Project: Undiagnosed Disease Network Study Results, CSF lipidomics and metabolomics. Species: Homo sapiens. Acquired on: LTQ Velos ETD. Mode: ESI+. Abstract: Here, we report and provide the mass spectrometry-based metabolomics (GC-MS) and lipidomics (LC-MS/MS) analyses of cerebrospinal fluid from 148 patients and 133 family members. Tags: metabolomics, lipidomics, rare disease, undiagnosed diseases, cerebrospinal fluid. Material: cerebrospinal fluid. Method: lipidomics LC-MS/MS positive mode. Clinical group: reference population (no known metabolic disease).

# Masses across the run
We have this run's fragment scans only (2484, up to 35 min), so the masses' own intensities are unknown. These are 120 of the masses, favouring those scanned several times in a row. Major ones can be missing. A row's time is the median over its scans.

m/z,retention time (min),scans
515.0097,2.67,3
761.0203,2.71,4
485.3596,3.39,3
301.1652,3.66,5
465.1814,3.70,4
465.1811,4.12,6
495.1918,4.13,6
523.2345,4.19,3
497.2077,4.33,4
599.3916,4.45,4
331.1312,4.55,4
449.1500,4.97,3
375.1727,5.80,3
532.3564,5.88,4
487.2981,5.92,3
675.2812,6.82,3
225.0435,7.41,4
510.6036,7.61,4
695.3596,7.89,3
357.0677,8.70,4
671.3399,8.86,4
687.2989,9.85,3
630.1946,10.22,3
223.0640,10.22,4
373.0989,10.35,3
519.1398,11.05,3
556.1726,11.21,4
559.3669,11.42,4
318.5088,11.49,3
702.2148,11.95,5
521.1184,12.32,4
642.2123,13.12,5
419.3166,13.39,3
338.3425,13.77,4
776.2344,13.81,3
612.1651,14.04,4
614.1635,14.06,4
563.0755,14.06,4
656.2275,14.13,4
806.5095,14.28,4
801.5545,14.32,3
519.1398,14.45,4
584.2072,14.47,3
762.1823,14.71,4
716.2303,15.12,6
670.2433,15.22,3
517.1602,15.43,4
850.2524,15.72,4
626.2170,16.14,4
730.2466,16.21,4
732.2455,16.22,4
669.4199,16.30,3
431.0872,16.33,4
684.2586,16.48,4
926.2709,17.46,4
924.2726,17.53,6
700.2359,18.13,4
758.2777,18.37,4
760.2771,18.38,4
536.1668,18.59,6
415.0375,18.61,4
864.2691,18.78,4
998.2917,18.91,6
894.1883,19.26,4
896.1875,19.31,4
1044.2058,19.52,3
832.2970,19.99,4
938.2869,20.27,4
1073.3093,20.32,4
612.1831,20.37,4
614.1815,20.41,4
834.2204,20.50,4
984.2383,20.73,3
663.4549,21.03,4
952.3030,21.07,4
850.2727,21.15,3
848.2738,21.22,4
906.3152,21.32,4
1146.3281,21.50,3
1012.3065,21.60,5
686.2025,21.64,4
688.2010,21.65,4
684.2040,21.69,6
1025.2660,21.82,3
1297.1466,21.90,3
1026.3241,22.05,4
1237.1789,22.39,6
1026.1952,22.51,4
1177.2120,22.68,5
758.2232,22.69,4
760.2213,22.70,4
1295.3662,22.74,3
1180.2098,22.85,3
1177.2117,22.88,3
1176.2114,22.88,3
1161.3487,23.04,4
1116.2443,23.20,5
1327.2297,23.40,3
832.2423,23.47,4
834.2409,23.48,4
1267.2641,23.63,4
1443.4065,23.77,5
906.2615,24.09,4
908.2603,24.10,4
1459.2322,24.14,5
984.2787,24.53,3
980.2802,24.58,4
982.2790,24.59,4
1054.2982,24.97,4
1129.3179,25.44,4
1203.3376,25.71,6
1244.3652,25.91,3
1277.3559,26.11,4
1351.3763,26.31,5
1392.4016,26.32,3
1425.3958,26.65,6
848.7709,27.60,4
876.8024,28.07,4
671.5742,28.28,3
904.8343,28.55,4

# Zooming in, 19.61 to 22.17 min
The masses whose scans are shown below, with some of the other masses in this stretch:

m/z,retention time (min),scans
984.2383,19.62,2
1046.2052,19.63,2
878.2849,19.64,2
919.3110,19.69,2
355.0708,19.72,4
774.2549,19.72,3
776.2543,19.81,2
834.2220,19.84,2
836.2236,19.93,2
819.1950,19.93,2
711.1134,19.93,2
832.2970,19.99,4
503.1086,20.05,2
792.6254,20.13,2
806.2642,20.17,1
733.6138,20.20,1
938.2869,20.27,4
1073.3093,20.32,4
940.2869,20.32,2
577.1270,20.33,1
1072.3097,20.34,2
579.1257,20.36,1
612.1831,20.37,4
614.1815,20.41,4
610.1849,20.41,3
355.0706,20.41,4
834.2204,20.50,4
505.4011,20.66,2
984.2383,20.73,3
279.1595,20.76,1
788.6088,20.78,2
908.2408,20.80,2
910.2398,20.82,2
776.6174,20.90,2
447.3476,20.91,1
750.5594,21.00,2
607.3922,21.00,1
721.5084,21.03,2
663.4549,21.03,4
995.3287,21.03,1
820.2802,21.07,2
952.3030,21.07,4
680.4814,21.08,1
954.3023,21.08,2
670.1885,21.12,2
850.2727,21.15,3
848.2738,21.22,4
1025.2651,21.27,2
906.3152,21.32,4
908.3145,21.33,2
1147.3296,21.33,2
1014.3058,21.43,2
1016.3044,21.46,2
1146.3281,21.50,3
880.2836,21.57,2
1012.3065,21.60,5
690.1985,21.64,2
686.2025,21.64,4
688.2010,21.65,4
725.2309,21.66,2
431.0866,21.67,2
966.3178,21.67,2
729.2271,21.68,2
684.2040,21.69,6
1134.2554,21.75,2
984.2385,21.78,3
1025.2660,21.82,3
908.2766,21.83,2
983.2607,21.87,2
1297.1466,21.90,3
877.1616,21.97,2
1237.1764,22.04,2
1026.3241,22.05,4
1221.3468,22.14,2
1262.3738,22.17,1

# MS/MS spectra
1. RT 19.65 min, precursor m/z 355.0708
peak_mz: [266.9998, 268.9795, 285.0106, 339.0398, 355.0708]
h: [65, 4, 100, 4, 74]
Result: Reads as siloxane background ion. Estimated probability 0.95.

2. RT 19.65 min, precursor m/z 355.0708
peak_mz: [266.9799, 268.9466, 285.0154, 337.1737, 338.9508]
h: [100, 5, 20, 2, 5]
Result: Reads as siloxane background ion. This scan alone may not settle the call. Estimated probability 0.93.

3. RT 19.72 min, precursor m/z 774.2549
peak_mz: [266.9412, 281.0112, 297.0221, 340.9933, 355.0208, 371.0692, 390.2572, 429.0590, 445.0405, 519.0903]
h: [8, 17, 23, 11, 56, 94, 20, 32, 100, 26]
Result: Reads as siloxane background ion. This scan alone may not settle the call. Estimated probability 0.93.

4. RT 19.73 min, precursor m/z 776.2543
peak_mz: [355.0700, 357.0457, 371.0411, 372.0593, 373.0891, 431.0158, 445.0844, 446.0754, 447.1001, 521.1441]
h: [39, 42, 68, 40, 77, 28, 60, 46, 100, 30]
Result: Reads as siloxane background ion. This scan alone may not settle the call. Estimated probability 0.91.

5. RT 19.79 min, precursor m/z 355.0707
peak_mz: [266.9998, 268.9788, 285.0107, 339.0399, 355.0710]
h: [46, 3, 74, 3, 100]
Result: Reads as siloxane background ion. Estimated probability 0.95.

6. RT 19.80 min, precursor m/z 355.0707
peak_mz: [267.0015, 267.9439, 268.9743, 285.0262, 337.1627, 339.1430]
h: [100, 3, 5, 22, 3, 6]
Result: Reads as siloxane background ion. This scan alone may not settle the call. Estimated probability 0.93.

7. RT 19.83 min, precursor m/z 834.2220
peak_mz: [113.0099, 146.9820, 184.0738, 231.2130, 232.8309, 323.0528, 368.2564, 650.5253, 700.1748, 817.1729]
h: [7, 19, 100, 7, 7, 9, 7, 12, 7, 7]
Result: Reads as siloxane background ion. This scan alone may not settle the call. Estimated probability 0.93.

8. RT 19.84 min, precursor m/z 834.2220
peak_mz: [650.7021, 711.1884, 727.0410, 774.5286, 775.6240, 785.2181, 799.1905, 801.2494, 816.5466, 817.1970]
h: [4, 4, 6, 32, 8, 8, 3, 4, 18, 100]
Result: Reads as siloxane background ion. This scan alone may not settle the call. Estimated probability 0.93.

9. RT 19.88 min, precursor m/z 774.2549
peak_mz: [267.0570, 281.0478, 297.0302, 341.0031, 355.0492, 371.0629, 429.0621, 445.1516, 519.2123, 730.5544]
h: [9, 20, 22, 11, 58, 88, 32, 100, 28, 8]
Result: Reads as siloxane background ion. This scan alone may not settle the call. Estimated probability 0.93.

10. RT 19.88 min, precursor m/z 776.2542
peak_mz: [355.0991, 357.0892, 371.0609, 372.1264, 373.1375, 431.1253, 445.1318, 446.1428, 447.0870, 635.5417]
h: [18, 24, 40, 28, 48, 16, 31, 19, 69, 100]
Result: Reads as siloxane background ion. This scan alone may not settle the call. Estimated probability 0.93.

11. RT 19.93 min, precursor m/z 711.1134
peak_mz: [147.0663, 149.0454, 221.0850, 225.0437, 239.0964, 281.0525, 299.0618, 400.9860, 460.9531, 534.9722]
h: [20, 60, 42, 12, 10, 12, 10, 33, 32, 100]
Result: Reads as siloxane background ion. Estimated probability 0.95.

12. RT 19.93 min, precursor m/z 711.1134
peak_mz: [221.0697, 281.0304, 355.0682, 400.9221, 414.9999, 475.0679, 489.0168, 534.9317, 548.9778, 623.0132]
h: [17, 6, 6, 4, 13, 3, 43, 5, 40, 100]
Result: Reads as siloxane background ion. This scan alone may not settle the call. Estimated probability 0.93.

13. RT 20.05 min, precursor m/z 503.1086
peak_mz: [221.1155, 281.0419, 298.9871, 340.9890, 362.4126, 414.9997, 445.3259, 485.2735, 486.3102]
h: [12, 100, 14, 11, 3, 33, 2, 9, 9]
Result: Reads as siloxane background ion. This scan alone may not settle the call. Estimated probability 0.93.

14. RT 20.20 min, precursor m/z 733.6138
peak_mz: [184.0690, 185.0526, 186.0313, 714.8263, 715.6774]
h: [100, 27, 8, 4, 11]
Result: Best ion formula, uncertain: C42H86O7P+. This scan alone may not settle the call.

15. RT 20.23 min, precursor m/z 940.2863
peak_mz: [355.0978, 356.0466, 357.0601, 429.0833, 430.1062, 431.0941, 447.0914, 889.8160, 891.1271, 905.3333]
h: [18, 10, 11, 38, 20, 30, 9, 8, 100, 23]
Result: Reads as siloxane background ion. This scan alone may not settle the call. Estimated probability 0.93.

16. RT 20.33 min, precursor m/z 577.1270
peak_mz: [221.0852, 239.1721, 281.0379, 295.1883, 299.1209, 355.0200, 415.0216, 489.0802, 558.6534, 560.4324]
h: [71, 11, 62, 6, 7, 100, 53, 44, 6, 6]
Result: Reads as siloxane background ion. This scan alone may not settle the call. Estimated probability 0.93.

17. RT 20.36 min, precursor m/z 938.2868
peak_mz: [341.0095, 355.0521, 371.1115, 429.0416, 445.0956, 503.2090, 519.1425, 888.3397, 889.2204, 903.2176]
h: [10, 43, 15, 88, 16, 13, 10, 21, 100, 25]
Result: Reads as siloxane background ion. This scan alone may not settle the call. Estimated probability 0.93.

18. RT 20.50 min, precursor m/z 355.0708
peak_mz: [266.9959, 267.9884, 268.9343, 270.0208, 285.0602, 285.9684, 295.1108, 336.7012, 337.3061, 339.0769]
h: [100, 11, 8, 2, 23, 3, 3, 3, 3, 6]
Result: Reads as siloxane background ion. This scan alone may not settle the call. Estimated probability 0.93.

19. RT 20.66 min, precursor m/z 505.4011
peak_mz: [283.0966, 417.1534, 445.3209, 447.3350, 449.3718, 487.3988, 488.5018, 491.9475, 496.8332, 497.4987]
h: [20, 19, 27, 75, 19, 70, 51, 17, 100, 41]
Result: Best ion formula, uncertain: C30H53N2O4+. This scan alone may not settle the call.

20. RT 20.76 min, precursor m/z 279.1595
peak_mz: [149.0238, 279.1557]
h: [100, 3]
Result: Likely formula C16H22O4 ([M+H]+, ion C16H23O4+). Estimated probability 0.85. Likely class: Benzene and substituted derivatives.

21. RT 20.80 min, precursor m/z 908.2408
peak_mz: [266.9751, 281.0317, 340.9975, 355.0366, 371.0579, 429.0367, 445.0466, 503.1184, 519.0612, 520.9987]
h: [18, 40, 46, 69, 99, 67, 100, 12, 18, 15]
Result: Reads as siloxane background ion. This scan alone may not settle the call. Estimated probability 0.93.

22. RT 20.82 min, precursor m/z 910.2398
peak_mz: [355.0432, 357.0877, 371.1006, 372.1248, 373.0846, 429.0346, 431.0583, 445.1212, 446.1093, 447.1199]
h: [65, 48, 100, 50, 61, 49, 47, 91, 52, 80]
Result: Reads as siloxane background ion. This scan alone may not settle the call. Estimated probability 0.93.

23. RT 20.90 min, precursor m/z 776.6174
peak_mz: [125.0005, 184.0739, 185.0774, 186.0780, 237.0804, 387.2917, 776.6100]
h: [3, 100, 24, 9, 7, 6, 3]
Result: Assigned ions: 387.2917 C25H39O3+, 184.0739 C5H15NO4P+. Level 3: PC 35:0 | C43H86NO8P | [M+H]+. Sum composition; the individual chains are not resolved.

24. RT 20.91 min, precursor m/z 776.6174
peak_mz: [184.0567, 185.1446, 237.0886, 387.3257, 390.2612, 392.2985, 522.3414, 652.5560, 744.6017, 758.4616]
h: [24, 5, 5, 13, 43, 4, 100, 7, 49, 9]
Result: Ion formula C43H87NO8P+; adduct and structure open. This scan alone may not settle the call.

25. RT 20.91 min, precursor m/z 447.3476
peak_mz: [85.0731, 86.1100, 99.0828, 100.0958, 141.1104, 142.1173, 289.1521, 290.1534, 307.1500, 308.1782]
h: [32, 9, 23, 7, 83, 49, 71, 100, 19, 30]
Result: Best ion formula, uncertain: C28H47O4+. Much of the strong signal is not assigned to this ion.

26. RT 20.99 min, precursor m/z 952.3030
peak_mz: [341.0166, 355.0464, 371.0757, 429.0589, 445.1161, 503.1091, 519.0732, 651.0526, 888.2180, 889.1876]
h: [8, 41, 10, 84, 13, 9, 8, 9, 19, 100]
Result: Reads as siloxane background ion. This scan alone may not settle the call. Estimated probability 0.93.

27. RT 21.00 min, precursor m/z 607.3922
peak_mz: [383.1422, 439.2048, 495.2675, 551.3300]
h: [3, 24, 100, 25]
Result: Losses from the precursor: C4H8 to 551.3300. Fragment formulas: 551.3300 C34H48O4P+, 495.2675 C30H40O4P+, 439.2048 C26H32O4P+. Likely formula C38H55O4P ([M+H]+, ion C38H56O4P+). Estimated probability 0.88. Likely class: Organic phosphoric acids and derivatives.
Possible structures for C38H55O4P [M+H]+ (probability): CC(C)(C)c1ccc(OP(=O)(Oc2ccc(C(C)(C)C)cc2C(C)(C)C)Oc2ccc(C(C)(C)C)cc2C(C)(C)C)cc1 (in silico) (16%) | (2-tert-butylphenyl) bis(2,4-ditert-butylphenyl) phosphate, CC(C)(C)c1ccc(OP(=O)(Oc2ccccc2C(C)(C)C)Oc2ccc(C(C)(C)C)cc2C(C)(C)C)c(C(C)(C)C)c1 (4%) | not listed (80%)

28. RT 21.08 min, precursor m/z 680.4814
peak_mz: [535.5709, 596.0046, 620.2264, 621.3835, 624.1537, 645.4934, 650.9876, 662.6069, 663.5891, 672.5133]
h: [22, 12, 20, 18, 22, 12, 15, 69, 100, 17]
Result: Best ion formula, uncertain: C42H67NO4P+. This ion alone may not settle the call.

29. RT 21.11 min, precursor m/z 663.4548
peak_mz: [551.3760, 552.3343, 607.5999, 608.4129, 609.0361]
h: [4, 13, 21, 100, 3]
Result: Ion formula C42H64O4P+; adduct and structure open. This scan alone may not settle the call.

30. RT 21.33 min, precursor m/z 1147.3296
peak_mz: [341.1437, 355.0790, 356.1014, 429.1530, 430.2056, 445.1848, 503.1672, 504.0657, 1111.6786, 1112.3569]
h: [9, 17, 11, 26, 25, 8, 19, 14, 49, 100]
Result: Assigned ions: 445.1848 C22H30NaO8+, 429.1530 C21H26NaO8+, 355.0790 C17H16NaO7+, 341.1437 C13H25O10+. Best ion formula, uncertain: C54H60NaO26+. Much of the strong signal is not assigned to this ion.

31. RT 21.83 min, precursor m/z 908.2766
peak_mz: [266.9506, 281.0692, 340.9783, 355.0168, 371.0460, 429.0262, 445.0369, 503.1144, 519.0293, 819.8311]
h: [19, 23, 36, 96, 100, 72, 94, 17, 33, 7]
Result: Reads as siloxane background ion. This scan alone may not settle the call. Estimated probability 0.93.

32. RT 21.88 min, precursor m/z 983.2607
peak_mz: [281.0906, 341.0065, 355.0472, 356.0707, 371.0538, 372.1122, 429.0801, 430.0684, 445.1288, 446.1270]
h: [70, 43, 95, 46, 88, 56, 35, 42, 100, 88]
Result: Reads as siloxane background ion. This scan alone may not settle the call. Estimated probability 0.93.

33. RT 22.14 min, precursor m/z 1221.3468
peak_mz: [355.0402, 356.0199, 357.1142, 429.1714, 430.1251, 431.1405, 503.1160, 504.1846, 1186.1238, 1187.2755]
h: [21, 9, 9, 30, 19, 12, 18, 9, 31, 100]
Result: Fragment formulas: 503.1160 C31H19O7+, 429.1714 C27H25O5+. Best ion formula, uncertain: C62H61O26+. Much of the strong signal is not assigned to this ion.

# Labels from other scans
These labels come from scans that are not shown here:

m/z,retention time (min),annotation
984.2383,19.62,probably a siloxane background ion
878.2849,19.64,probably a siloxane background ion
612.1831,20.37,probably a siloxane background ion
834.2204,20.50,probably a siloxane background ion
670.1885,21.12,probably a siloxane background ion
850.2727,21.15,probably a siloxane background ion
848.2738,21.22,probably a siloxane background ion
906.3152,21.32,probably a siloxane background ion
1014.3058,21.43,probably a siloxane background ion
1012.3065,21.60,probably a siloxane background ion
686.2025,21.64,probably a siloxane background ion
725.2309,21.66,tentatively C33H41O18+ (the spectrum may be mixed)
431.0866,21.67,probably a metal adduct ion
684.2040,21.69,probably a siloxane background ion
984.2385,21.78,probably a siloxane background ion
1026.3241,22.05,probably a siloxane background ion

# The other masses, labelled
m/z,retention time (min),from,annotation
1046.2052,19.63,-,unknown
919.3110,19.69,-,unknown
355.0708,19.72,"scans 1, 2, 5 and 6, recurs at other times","probably a siloxane background ion (perhaps background, or a peak's tail)"
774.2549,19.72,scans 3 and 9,probably a siloxane background ion
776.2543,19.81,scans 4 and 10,probably a siloxane background ion
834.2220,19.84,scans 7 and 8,probably a siloxane background ion
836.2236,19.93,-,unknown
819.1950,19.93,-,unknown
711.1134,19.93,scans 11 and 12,probably a siloxane background ion
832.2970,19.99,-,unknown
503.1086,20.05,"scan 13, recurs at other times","probably a siloxane background ion (perhaps background, or a peak's tail)"
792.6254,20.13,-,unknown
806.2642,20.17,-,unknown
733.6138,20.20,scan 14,tentatively C42H86O7P+
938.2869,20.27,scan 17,probably a siloxane background ion
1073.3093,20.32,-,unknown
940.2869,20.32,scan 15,probably a siloxane background ion
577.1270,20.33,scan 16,probably a siloxane background ion
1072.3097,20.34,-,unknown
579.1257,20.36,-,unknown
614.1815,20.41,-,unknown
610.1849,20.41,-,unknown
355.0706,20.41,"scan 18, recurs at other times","probably a siloxane background ion (perhaps background, or a peak's tail)"
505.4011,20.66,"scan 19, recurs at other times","tentatively C30H53N2O4+ (perhaps background, or a peak's tail)"
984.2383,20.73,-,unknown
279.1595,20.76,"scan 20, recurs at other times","probably C16H22O4 [M+H]+ (perhaps background, or a peak's tail)"
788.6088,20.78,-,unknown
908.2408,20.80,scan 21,probably a siloxane background ion
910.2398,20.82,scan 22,probably a siloxane background ion
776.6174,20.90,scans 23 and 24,"PC 35:0, C43H86NO8P [M+H]+"
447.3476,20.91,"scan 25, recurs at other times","tentatively C28H47O4+ (the spectrum may be mixed) (perhaps background, or a peak's tail)"
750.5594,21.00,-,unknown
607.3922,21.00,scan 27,probably C38H55O4P [M+H]+
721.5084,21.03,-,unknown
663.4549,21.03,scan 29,probably C42H64O4P+
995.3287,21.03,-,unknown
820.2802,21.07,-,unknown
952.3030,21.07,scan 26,probably a siloxane background ion
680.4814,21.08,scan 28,tentatively C42H67NO4P+
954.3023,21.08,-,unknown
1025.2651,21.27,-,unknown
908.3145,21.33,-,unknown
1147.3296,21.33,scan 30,tentatively C54H60NaO26+ (the spectrum may be mixed)
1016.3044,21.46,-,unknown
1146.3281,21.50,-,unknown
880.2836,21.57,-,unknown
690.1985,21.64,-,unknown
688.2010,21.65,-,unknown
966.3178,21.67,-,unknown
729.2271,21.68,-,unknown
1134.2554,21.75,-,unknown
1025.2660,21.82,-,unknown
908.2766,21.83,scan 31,probably a siloxane background ion
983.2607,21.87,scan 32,probably a siloxane background ion
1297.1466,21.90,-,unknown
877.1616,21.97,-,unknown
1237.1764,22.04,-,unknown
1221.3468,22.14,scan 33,tentatively C62H61O26+ (the spectrum may be mixed)
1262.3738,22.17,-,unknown